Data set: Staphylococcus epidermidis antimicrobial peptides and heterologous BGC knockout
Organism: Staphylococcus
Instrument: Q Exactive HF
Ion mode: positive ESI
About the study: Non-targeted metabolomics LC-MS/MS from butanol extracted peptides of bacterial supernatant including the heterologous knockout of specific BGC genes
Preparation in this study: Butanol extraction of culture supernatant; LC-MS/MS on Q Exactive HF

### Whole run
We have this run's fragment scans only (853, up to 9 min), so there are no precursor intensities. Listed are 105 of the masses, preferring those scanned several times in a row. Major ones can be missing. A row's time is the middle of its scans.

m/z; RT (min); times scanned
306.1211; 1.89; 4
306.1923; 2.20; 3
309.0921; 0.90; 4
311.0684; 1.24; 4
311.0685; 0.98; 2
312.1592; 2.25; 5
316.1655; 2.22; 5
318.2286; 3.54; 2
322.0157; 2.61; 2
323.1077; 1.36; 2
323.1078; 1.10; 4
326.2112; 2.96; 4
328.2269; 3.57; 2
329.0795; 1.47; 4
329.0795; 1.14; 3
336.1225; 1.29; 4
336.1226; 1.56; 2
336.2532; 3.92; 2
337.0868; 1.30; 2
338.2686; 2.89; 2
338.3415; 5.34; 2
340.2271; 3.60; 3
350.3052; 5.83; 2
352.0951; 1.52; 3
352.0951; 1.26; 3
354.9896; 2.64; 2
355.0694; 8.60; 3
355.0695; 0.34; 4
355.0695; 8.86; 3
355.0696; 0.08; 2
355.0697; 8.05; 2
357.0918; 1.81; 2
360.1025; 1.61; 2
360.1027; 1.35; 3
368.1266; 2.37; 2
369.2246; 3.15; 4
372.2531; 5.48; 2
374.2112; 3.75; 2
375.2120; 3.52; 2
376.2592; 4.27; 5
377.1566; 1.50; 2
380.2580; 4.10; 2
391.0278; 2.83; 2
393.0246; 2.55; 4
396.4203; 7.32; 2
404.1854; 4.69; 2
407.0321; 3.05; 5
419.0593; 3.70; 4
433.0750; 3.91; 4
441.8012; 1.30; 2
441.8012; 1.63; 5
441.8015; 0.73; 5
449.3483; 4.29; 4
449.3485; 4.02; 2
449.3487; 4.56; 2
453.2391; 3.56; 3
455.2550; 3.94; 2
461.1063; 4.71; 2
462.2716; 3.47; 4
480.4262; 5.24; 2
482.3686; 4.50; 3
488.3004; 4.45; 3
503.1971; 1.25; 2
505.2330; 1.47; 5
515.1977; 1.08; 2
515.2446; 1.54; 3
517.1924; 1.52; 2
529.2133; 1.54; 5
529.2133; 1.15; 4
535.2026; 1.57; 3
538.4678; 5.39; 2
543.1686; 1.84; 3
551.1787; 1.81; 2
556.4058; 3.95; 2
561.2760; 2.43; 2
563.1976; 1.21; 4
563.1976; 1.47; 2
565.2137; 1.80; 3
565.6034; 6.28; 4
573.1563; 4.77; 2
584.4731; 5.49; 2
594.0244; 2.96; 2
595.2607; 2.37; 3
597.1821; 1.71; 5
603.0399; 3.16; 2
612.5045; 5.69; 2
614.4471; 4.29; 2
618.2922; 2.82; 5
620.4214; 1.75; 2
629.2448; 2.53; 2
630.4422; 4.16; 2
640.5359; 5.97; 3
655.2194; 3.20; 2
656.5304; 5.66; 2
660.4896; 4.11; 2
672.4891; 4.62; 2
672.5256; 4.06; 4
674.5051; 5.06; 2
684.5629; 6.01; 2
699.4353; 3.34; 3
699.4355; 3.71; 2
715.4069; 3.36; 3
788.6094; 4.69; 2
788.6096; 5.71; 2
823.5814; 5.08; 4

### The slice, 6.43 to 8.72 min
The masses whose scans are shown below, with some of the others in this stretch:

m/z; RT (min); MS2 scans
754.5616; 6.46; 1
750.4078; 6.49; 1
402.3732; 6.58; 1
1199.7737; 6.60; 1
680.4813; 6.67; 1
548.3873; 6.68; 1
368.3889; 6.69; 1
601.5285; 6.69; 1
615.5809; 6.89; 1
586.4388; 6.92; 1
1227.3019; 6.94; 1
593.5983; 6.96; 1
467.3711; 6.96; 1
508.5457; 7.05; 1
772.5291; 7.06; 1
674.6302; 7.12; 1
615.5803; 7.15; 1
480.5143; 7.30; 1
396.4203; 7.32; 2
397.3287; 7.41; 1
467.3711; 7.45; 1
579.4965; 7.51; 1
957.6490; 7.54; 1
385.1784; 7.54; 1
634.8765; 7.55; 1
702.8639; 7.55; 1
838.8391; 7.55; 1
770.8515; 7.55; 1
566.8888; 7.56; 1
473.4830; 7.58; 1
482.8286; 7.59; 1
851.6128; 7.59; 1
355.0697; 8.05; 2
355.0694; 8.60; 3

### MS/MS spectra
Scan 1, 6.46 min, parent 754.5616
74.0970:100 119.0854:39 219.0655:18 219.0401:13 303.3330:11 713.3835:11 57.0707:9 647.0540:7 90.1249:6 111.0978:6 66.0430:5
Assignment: Candidate ion formulas, none certain: C46H76NO7+ 0.48. Low-mass fragments fit 119.0854 C9H11+, 74.0970 C4H12N+.

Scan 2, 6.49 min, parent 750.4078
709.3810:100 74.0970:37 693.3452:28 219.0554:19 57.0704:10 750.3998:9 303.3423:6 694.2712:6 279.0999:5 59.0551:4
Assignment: Low-mass fragments fit 74.0970 C4H12N+, 57.0704 C4H9+.

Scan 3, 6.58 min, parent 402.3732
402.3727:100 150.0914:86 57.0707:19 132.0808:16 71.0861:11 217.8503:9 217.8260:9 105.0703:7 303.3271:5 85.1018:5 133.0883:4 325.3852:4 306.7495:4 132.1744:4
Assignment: Tentative composition C27H48NO+. Estimated probability 0.90.
Peak assignments: 57.0707 C4H9+ | 71.0861 C5H11+ | 85.1018 C6H13+ | 105.0703 C8H9+ | 132.0808 C9H10N+ | 150.0914 C9H12NO+ | 402.3727 C27H48NO+ (precursor)

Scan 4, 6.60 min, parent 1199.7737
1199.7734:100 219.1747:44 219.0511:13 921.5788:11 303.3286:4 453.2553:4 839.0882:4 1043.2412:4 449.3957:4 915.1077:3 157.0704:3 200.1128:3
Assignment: Likely Antioxidant 1010, CC(C)(C)c1cc(CCC(=O)OCC(COC(=O)CCc2cc(C(C)(C)C)c(O)c(C(C)(C)C)c2)(COC(=O)CCc2cc(C(C)(C)C)c(O)c(C(C)(C)C)c2)COC(=O)CCc2cc(C(C)(C)C)c(O)c(C(C)(C)C)c2)cc(C(C)(C)C)c1O (C73H108O12, [M+Na]+). This scan alone may not settle the call. Estimated probability 0.89.
Ranked candidates for C73H108O12 [M+Na]+: Antioxidant 1010, CC(C)(C)c1cc(CCC(=O)OCC(COC(=O)CCc2cc(C(C)(C)C)c(O)c(C(C)(C)C)c2)(COC(=O)CCc2cc(C(C)(C)C)c(O)c(C(C)(C)C)c2)COC(=O)CCc2cc(C(C)(C)C)c(O)c(C(C)(C)C)c2)cc(C(C)(C)C)c1O (0.89) | not listed (0.11)
Peak assignments: 219.0511 C8H11O7+ | 219.1747 C15H23O+ (*Cc1cc(C(C)(C)C)c(O)c(C(C)(C)C)c1) | 1199.7734 C73H108NaO12+ (precursor)

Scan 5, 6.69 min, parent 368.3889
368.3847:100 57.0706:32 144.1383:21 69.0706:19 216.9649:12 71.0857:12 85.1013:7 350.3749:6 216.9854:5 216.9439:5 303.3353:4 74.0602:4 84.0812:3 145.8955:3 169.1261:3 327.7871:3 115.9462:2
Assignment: Low-mass fragments fit 144.1383 C8H18NO+, 85.1013 C6H13+, 84.0812 C5H10N+, 74.0602 C3H8NO+, 71.0857 C5H11+.

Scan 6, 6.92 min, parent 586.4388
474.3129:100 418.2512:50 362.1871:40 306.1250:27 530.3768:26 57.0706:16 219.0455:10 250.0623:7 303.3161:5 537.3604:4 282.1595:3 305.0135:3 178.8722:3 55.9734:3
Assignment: C36H61NO3P+; most likely C36H60NO3P as [M+H]+. No structure assigned.

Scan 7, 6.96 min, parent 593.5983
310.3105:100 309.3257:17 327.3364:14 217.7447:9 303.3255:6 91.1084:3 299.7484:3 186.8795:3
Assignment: [M+H]+ of C38H76N2O2; probably CCCCCCCCCCCCCCCCCC(=O)NCCNC(=O)CCCCCCCCCCCCCCCCC or a near isomer. Estimated probability 0.74. Likely class: Fatty Acyls.
Peak assignments: 310.3105 C20H40NO+

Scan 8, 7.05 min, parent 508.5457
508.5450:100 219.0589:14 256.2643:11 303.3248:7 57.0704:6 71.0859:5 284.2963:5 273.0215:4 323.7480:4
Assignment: Ion formula C34H70NO+; adduct and structure open. This scan alone may not settle the call.

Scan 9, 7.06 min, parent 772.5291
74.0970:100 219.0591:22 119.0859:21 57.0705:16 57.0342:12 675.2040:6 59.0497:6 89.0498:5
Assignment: Low-mass fragments fit 119.0859 C9H11+, 74.0970 C4H12N+, 59.0497 C3H7O+.

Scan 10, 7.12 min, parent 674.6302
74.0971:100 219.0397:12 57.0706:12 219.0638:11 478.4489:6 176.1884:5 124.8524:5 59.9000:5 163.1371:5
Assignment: Candidate ion formulas, none certain: C40H84NO6+ 0.19; C44H81N3Na+ 0.12. Low-mass fragments fit 74.0971 C4H12N+.

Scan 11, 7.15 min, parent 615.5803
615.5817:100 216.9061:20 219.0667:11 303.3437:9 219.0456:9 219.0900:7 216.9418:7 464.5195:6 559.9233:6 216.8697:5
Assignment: Ion formula C38H76N2NaO2+; adduct and structure open. Another ion of the same compound would help confirm this.

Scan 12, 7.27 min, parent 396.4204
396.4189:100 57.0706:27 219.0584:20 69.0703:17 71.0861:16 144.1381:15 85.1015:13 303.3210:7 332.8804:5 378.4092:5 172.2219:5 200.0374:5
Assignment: Ion formula C26H54NO+; adduct and structure open. Estimated probability 0.99.
Peak assignments: 57.0706 C4H9+ | 69.0703 C5H9+ | 71.0861 C5H11+ | 85.1015 C6H13+ | 144.1381 C8H18NO+ | 396.4189 C26H54NO+ (precursor)

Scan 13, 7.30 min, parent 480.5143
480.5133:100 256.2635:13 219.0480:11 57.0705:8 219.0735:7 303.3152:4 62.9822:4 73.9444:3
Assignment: Tentative composition C32H66NO+.

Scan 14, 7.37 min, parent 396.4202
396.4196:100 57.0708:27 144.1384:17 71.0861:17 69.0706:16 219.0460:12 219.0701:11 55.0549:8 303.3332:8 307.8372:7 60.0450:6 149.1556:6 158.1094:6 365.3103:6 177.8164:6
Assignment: C26H54NO+; most likely C26H53NO as [M+H]+. No structure assigned. Estimated probability 0.77.
Ranked candidates for C26H53NO [M+H]+: N-octadecyloctanamide, CCCCCCCCCCCCCCCCCCNC(=O)CCCCCCC (0.13) | not listed (0.87)
Peak assignments: 55.0549 C4H7+ | 57.0708 C4H9+ | 60.0450 C2H6NO+ | 69.0706 C5H9+ | 71.0861 C5H11+ | 144.1384 C8H18NO+ | 396.4196 C26H54NO+ (precursor)

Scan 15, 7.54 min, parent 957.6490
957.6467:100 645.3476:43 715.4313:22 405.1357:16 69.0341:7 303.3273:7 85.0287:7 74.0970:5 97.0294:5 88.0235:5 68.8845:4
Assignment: Low-mass fragments fit 85.0287 C4H5O2+, 74.0970 C4H12N+, 69.0341 C4H5O+.

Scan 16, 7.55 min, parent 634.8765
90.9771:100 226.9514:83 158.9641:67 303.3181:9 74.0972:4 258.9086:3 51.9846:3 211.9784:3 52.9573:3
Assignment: Likely salt cluster ion. Estimated probability 0.80.

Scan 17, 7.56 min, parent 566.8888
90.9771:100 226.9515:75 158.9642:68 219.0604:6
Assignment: Likely salt cluster ion. Estimated probability 0.80.

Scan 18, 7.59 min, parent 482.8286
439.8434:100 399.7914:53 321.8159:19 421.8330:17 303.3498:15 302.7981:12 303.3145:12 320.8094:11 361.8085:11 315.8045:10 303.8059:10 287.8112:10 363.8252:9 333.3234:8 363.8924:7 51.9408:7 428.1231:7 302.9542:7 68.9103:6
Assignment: Likely inorganic or metal-containing ion. Estimated probability 0.80.

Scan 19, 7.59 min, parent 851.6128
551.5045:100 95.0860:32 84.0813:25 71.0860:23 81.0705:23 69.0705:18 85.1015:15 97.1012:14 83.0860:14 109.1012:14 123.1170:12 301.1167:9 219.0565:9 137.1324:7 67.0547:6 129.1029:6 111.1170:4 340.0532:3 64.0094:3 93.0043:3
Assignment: C44H88N2O11P+; most likely C44H87N2O11P as [M+H]+. No structure assigned. Estimated probability 0.89.
Ranked candidates for C44H87N2O11P [M+H]+: CCC(C)CCCCCCCCCCCCC(=O)OCC(COP(=O)(O)OCC(O)COC(=O)C(N)CCCCN)OC(=O)CCCCCCCCCCC(C)CC (0.29) | CCCCCCCCCCCCCCCC(=O)OCC(COP(=O)(O)OCC(O)COC(=O)C(N)CCCCN)OC(=O)CCCCCCCCCCCCCCC (0.17) | CCCCCCCCCCCCCCCCC(=O)OCC(COP(=O)(O)OCC(O)COC(=O)C(N)CCCCN)OC(=O)CCCCCCCCCCCCCC (0.13) | not listed (0.41)
Peak assignments: 67.0547 C5H7+ | 69.0705 C5H9+ | 71.0860 C5H11+ | 81.0705 C6H9+ | 83.0860 C6H11+ | 84.0813 C5H10N+ | 85.1015 C6H13+ | 95.0860 C7H11+ | 97.1012 C7H13+ | 109.1012 C8H13+ | 111.1170 C8H15+ | 123.1170 C9H15+ | 129.1029 C6H13N2O+ | 137.1324 C10H17+ | 301.1167 C9H22N2O7P+ | 551.5045 C35H67O4+

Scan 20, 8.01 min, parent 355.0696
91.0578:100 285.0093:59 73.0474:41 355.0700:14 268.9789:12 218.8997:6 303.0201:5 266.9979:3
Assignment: Likely siloxane background ion. Estimated probability 0.95.

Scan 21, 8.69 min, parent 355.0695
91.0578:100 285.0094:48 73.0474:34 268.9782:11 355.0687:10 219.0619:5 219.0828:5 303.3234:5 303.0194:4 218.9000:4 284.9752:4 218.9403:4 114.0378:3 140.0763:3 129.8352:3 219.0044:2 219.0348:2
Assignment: Likely siloxane background ion. Estimated probability 0.95.

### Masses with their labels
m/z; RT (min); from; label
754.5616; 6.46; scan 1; unknown
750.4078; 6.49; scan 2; unknown
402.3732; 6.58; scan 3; tentatively C27H48NO+
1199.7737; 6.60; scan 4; likely Antioxidant 1010, C73H108O12 [M+Na]+, usually a lab contaminant
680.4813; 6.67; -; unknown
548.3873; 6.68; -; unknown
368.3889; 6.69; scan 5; unknown
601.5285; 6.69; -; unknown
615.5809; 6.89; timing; probably [M+Na]+ of the molecule that gives 593.5983 (C38H76N2O2), usually a lab contaminant
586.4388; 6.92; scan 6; probably C36H60NO3P [M+H]+
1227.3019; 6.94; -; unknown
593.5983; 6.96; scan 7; likely CCCCCCCCCCCCCCCCCC(=O)NCCNC(=O)CCCCCCCCCCCCCCCCC or an isomer, C38H76N2O2 [M+H]+, usually a lab contaminant
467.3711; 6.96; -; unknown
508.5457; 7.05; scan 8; probably C34H70NO+
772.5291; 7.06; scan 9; unknown
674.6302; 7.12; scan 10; unknown
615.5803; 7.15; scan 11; probably C38H76N2NaO2+
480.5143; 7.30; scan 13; tentatively C32H66NO+
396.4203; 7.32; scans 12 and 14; probably C26H53NO [M+H]+
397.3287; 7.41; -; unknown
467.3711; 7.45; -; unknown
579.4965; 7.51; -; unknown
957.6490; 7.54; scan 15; unknown
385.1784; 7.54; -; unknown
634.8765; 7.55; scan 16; probably a salt cluster ion
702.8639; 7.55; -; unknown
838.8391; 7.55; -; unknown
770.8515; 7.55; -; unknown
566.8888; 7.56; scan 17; probably a salt cluster ion
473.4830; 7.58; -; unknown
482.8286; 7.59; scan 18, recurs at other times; probably an inorganic or metal-containing ion (perhaps background, or a peak's tail)
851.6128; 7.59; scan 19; probably C44H87N2O11P [M+H]+
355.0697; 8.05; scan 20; probably a siloxane background ion
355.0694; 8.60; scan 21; probably a siloxane background ion

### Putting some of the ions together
- At 6.96 min, 2 masses probably come from one molecule, likely CCCCCCCCCCCCCCCCCC(=O)NCCNC(=O)CCCCCCCCCCCCCCCCC or an isomer (C38H76N2O2), usually a lab contaminant: 593.5983 [M+H]+ and 615.5809 [M+Na]+.